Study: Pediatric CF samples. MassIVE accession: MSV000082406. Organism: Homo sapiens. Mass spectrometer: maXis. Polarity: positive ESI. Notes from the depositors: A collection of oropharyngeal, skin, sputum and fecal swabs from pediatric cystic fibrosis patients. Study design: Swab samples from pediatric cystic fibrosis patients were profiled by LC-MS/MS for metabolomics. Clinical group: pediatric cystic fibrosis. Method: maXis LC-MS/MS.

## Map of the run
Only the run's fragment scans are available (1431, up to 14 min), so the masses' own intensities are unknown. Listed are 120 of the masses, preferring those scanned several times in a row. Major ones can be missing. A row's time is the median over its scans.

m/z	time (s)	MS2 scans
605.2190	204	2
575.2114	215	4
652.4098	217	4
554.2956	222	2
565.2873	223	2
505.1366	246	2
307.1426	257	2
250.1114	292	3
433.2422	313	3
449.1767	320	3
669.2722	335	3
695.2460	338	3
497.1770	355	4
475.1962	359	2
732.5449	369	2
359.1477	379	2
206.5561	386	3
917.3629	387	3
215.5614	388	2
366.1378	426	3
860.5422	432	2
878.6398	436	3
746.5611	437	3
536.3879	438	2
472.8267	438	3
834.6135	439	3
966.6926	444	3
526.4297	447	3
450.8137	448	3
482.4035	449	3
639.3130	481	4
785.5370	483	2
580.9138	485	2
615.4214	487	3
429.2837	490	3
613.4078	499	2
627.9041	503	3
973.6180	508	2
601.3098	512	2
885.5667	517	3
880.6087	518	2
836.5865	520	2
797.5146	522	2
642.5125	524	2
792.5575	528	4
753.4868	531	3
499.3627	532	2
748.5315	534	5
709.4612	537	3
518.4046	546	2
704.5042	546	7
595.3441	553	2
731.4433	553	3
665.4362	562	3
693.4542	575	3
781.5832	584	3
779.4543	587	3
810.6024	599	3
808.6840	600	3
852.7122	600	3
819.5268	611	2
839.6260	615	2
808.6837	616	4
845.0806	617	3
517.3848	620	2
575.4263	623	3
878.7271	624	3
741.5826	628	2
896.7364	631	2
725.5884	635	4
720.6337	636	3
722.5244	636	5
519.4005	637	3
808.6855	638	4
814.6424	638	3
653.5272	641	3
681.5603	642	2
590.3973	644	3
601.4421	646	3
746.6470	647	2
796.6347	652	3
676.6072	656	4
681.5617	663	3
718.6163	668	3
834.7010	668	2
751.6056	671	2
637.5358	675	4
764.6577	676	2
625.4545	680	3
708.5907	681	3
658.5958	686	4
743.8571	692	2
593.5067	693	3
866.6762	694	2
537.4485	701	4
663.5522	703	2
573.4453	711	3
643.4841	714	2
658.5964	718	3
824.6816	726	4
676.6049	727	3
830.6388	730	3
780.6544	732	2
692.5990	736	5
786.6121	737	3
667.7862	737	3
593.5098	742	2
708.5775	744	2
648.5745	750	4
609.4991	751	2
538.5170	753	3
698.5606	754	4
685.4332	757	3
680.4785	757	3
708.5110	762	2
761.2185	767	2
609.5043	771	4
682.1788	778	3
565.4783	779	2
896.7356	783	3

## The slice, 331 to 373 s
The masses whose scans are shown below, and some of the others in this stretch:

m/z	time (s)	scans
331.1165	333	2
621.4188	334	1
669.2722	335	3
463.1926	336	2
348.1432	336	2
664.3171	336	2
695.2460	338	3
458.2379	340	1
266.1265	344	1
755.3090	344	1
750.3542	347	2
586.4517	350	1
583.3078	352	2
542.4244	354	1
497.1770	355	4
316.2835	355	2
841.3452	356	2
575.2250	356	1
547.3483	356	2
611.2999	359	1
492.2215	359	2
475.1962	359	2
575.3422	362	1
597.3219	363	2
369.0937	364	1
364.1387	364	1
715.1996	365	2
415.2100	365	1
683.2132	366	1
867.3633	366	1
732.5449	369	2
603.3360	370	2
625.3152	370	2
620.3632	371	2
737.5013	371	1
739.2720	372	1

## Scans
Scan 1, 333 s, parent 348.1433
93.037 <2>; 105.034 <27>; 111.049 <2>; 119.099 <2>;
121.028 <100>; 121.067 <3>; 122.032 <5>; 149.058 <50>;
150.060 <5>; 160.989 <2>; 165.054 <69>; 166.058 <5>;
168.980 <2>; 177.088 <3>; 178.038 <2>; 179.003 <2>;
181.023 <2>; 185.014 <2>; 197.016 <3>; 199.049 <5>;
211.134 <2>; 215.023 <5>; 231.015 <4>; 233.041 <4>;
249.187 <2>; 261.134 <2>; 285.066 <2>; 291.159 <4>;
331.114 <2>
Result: Ion C18H22NO6+, likely [M+NH4]+ of C18H18O6; structure open. (p = 0.93). Likely class: Benzene and substituted derivatives.
Peaks: m/z 165.054 C9H9O3+ (C9H13NO3 lost); m/z 149.058 C9H9O2+ (C9H13NO4 lost); m/z 121.028 C7H5O2+; m/z 105.034 C7H5O+
Ranked candidates for C18H18O6 [M+NH4]+: O=C(OCCOCCOC(=O)c1ccc(O)cc1)c1ccccc1 (in silico) 0.12; O=C(OCCOCCOC(=O)c1ccccc1O)c1ccccc1 (in silico) 0.04; O=C(OCCOCCOC(=O)c1cccc(O)c1)c1ccccc1 (in silico) 0.04; none of these 0.80

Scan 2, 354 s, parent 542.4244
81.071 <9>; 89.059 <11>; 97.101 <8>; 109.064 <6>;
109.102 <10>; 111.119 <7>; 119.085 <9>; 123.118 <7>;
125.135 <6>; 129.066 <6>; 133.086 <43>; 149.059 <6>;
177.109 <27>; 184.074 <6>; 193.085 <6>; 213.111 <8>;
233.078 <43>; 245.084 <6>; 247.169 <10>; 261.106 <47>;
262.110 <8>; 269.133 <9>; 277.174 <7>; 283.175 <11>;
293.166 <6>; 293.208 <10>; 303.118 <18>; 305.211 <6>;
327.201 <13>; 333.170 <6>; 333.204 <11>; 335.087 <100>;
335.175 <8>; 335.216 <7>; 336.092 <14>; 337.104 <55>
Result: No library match. No confident formula. By mass alone: 133.086 C6H13O3+, 119.085 C9H11+, 97.101 C7H13+, 89.059 C4H9O2+. Commonly read as 133.086 (polyethylene glycol unit), though other structures fit.

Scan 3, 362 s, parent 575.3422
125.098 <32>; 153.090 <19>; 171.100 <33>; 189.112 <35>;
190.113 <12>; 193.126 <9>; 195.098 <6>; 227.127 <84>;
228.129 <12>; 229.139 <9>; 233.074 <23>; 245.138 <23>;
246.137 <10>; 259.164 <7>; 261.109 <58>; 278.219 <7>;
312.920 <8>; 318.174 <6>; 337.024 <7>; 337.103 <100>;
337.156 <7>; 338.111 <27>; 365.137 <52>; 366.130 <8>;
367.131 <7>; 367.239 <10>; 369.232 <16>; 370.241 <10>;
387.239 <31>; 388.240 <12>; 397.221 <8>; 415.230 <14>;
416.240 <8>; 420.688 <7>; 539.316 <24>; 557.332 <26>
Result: Ion formula probably C29H51O11+. Some main peaks are unassigned, so the spectrum may be mixed.

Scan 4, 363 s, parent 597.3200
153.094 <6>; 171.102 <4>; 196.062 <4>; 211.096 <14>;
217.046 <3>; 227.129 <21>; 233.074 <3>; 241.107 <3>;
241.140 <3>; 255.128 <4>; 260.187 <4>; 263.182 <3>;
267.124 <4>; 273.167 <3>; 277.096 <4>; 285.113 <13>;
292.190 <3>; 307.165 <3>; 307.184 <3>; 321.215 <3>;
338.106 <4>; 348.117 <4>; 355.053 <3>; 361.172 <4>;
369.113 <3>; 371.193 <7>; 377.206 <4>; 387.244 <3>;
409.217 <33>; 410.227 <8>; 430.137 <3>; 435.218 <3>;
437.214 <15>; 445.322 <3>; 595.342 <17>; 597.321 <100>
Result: Ion formula probably C29H50NaO11+. This scan alone may not settle the call.

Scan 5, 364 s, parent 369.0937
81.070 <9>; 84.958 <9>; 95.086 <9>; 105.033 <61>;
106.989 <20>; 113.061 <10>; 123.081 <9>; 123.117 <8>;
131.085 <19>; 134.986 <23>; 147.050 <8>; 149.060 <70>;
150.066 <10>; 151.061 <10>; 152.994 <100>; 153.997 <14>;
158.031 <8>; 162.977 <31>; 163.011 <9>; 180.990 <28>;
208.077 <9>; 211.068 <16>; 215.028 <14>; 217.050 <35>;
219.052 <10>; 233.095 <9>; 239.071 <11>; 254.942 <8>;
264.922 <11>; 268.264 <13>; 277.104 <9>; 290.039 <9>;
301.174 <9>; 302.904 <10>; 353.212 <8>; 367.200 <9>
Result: Ion formula probably C18H18NaO7+. (p = 0.57).
Peaks: m/z 239.071 C15H11O3+ (C3H7NaO4 lost); m/z 233.095 C17H13O+; m/z 217.050 C12H9O4+ (C6H9NaO3 lost); m/z 151.061 C5H11O5+; m/z 149.060 C9H9O2+; m/z 131.085 C10H11+; m/z 123.081 C8H11O+; m/z 105.033 C7H5O+; m/z 95.086 C7H11+; m/z 81.070 C6H9+

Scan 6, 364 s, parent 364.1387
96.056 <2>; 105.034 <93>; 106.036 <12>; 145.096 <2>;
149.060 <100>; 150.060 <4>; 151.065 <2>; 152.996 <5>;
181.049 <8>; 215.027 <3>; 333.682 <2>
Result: Ion formula probably C18H22NO7+. Another ion of the same compound would help confirm this. (p = 0.80).
Peaks: m/z 181.049 C9H9O4+ (C9H13NO3 lost); m/z 149.060 C9H9O2+; m/z 105.034 C7H5O+

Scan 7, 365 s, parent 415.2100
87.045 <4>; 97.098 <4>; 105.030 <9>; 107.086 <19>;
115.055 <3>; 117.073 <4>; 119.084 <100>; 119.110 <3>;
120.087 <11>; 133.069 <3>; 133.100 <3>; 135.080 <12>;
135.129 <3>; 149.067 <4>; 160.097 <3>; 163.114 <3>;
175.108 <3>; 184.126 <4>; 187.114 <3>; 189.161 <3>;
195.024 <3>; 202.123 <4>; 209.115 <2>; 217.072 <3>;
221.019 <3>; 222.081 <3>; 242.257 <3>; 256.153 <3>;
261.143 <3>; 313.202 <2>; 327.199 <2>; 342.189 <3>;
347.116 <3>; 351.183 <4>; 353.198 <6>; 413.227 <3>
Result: Ion C24H31O6+, likely [M+H]+ of C24H30O6; structure open. Some main peaks are unassigned, so the spectrum may be mixed.

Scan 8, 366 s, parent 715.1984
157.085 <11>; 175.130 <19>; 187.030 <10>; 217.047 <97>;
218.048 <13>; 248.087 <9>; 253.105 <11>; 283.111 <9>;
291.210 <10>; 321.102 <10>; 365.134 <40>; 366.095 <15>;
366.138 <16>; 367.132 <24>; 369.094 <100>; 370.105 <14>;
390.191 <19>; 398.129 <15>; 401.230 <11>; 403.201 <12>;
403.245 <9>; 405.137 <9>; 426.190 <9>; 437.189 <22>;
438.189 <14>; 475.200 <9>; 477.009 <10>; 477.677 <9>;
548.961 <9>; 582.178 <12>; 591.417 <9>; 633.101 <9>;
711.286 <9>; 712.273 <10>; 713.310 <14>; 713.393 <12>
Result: Ion formula probably C36H36NaO14+. (p = 0.58).
Peaks: m/z 438.189 C22H30O9+•; m/z 437.189 C33H25O+; m/z 403.201 C28H28NaO+; m/z 367.132 C25H19O3+; m/z 366.095 C17H18O9+•; m/z 365.134 C20H22NaO5+; m/z 321.102 C9H21O12+; m/z 291.210 C22H27+; m/z 283.111 C21H15O+; m/z 253.105 C11H18NaO5+; m/z 217.047 C10H10NaO4+; m/z 157.085 C8H13O3+

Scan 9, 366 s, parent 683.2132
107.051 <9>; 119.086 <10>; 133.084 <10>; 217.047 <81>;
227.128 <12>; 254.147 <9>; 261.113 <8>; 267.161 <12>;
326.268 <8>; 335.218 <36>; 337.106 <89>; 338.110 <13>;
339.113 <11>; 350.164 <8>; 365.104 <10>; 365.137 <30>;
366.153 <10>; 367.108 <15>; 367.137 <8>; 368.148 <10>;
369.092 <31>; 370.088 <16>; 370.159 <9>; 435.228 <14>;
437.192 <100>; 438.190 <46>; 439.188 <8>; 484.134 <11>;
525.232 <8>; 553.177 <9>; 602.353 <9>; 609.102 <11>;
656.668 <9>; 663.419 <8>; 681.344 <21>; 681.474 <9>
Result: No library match. No confident formula. By mass alone: 119.086 C9H11+.

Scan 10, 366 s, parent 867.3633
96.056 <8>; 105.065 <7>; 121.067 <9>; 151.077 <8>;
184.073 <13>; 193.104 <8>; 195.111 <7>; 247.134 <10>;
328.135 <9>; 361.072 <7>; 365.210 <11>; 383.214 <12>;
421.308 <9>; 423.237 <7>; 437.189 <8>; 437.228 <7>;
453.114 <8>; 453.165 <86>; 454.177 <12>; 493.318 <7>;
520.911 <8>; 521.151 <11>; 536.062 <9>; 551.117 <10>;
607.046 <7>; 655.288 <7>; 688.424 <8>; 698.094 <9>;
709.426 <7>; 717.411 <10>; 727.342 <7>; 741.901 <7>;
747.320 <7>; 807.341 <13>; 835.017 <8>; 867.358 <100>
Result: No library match. No confident formula. Precursor loses C2H4O2 to 807.341. By mass alone: 105.065 C3H9N2O2+.

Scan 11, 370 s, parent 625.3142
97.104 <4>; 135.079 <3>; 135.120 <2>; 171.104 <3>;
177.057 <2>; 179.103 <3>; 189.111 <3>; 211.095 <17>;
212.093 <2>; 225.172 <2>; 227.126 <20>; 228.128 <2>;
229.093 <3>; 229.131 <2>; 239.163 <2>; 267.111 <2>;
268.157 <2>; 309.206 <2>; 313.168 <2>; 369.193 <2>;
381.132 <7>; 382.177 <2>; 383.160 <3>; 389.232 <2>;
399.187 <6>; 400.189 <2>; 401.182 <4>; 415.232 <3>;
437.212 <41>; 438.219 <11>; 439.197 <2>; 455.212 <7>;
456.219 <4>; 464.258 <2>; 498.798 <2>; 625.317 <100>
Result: Ion formula probably C30H50NaO12+.
Peaks: m/z 625.317 precursor; m/z 455.212 C19H35O12+ (C11H15Na lost); m/z 439.197 C22H31O9+; m/z 438.219 C21H35NaO8+•; m/z 437.212 C21H34NaO8+ (C9H16O4 lost); m/z 415.232 C21H35O8+; m/z 389.232 C23H33O5+; m/z 309.206 C18H29O4+; m/z 239.163 C14H23O3+; m/z 227.126 C10H20NaO4+; m/z 211.095 C9H16NaO4+; m/z 189.111 C9H17O4+; m/z 179.103 C9H16NaO2+; m/z 135.079 C7H12NaO+

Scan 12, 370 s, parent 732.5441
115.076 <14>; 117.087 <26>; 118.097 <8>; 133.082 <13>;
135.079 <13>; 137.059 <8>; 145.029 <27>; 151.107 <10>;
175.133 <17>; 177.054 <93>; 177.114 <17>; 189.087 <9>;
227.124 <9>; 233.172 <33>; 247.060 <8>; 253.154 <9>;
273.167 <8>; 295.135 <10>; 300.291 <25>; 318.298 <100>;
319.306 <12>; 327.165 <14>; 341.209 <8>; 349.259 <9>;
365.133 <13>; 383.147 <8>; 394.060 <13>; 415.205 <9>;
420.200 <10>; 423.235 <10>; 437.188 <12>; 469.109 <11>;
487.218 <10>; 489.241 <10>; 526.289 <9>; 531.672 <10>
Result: Ion formula probably C36H78NO13+. (p = 0.54).
Peaks: m/z 341.209 C22H29O3+; m/z 327.165 C13H27O9+; m/z 318.298 C18H40NO3+; m/z 247.060 C13H11O5+; m/z 177.114 C11H15NO+•; m/z 177.054 C10H9O3+; m/z 175.133 C9H19O3+; m/z 145.029 C9H5O2+; m/z 137.059 C8H9O2+; m/z 135.079 C9H11O+

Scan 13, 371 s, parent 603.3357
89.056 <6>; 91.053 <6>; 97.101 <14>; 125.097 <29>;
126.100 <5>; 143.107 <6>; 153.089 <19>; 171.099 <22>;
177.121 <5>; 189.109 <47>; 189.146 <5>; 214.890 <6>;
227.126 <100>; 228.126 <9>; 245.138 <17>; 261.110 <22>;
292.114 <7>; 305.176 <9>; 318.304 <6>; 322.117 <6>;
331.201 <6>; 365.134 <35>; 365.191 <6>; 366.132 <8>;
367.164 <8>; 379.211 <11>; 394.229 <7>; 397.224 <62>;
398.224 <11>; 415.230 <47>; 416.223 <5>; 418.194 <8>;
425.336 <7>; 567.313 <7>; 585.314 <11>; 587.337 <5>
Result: Ion formula probably C30H51O12+. This scan alone may not settle the call.

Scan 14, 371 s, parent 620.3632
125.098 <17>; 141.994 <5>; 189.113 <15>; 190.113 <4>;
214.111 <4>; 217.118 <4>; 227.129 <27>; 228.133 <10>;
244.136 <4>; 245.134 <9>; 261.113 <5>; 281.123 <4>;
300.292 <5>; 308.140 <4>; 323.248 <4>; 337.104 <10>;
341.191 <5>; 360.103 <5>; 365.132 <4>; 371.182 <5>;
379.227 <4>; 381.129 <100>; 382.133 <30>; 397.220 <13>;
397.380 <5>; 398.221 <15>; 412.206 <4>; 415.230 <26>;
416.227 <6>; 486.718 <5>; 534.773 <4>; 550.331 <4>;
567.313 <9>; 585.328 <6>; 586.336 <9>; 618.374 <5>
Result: Ion formula probably C30H54NO12+. This scan alone may not settle the call.

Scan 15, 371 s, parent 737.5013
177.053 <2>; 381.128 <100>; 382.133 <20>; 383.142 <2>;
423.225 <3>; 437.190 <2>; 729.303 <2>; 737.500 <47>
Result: Ion formula probably C36H74NaO13+. Another ion of the same compound would help confirm this.

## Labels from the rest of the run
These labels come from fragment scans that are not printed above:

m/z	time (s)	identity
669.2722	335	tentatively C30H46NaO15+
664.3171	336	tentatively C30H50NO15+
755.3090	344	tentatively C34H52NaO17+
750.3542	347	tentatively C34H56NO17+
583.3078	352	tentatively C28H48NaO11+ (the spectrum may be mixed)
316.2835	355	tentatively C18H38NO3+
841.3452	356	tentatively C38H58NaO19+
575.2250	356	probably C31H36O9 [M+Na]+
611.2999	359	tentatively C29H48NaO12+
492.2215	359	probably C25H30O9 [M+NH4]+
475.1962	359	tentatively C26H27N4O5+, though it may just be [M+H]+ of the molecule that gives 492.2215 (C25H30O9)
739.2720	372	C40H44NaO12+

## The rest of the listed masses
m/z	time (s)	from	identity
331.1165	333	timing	probably [M+H]+ of the molecule that gives 348.1432 (C18H18O6)
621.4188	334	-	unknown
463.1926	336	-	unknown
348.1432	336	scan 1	probably C18H18O6 [M+NH4]+
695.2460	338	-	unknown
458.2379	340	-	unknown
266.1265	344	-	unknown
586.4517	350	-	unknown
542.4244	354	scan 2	unknown
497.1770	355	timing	probably [M+Na]+ of the molecule that gives 492.2215 (C25H30O9)
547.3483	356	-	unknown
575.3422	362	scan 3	tentatively C29H51O11+ (the spectrum may be mixed)
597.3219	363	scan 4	tentatively C29H50NaO11+
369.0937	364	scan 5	tentatively C18H18NaO7+
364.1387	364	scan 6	tentatively C18H22NO7+
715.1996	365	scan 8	tentatively C36H36NaO14+
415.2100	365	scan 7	probably C24H30O6 [M+H]+ (the spectrum may be mixed)
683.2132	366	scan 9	unknown
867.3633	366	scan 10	unknown
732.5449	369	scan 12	tentatively C36H78NO13+
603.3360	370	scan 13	tentatively C30H51O12+
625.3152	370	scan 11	tentatively C30H50NaO12+
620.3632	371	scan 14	tentatively C30H54NO12+
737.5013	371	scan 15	tentatively C36H74NaO13+

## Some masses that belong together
- At 336 s, 2 masses probably come from one molecule, C18H18O6: 348.1432 [M+NH4]+ and 331.1165 [M+H]+.
- At 359 s, 2 masses probably come from one molecule, C25H30O9: 492.2215 [M+NH4]+ and 497.1770 [M+Na]+.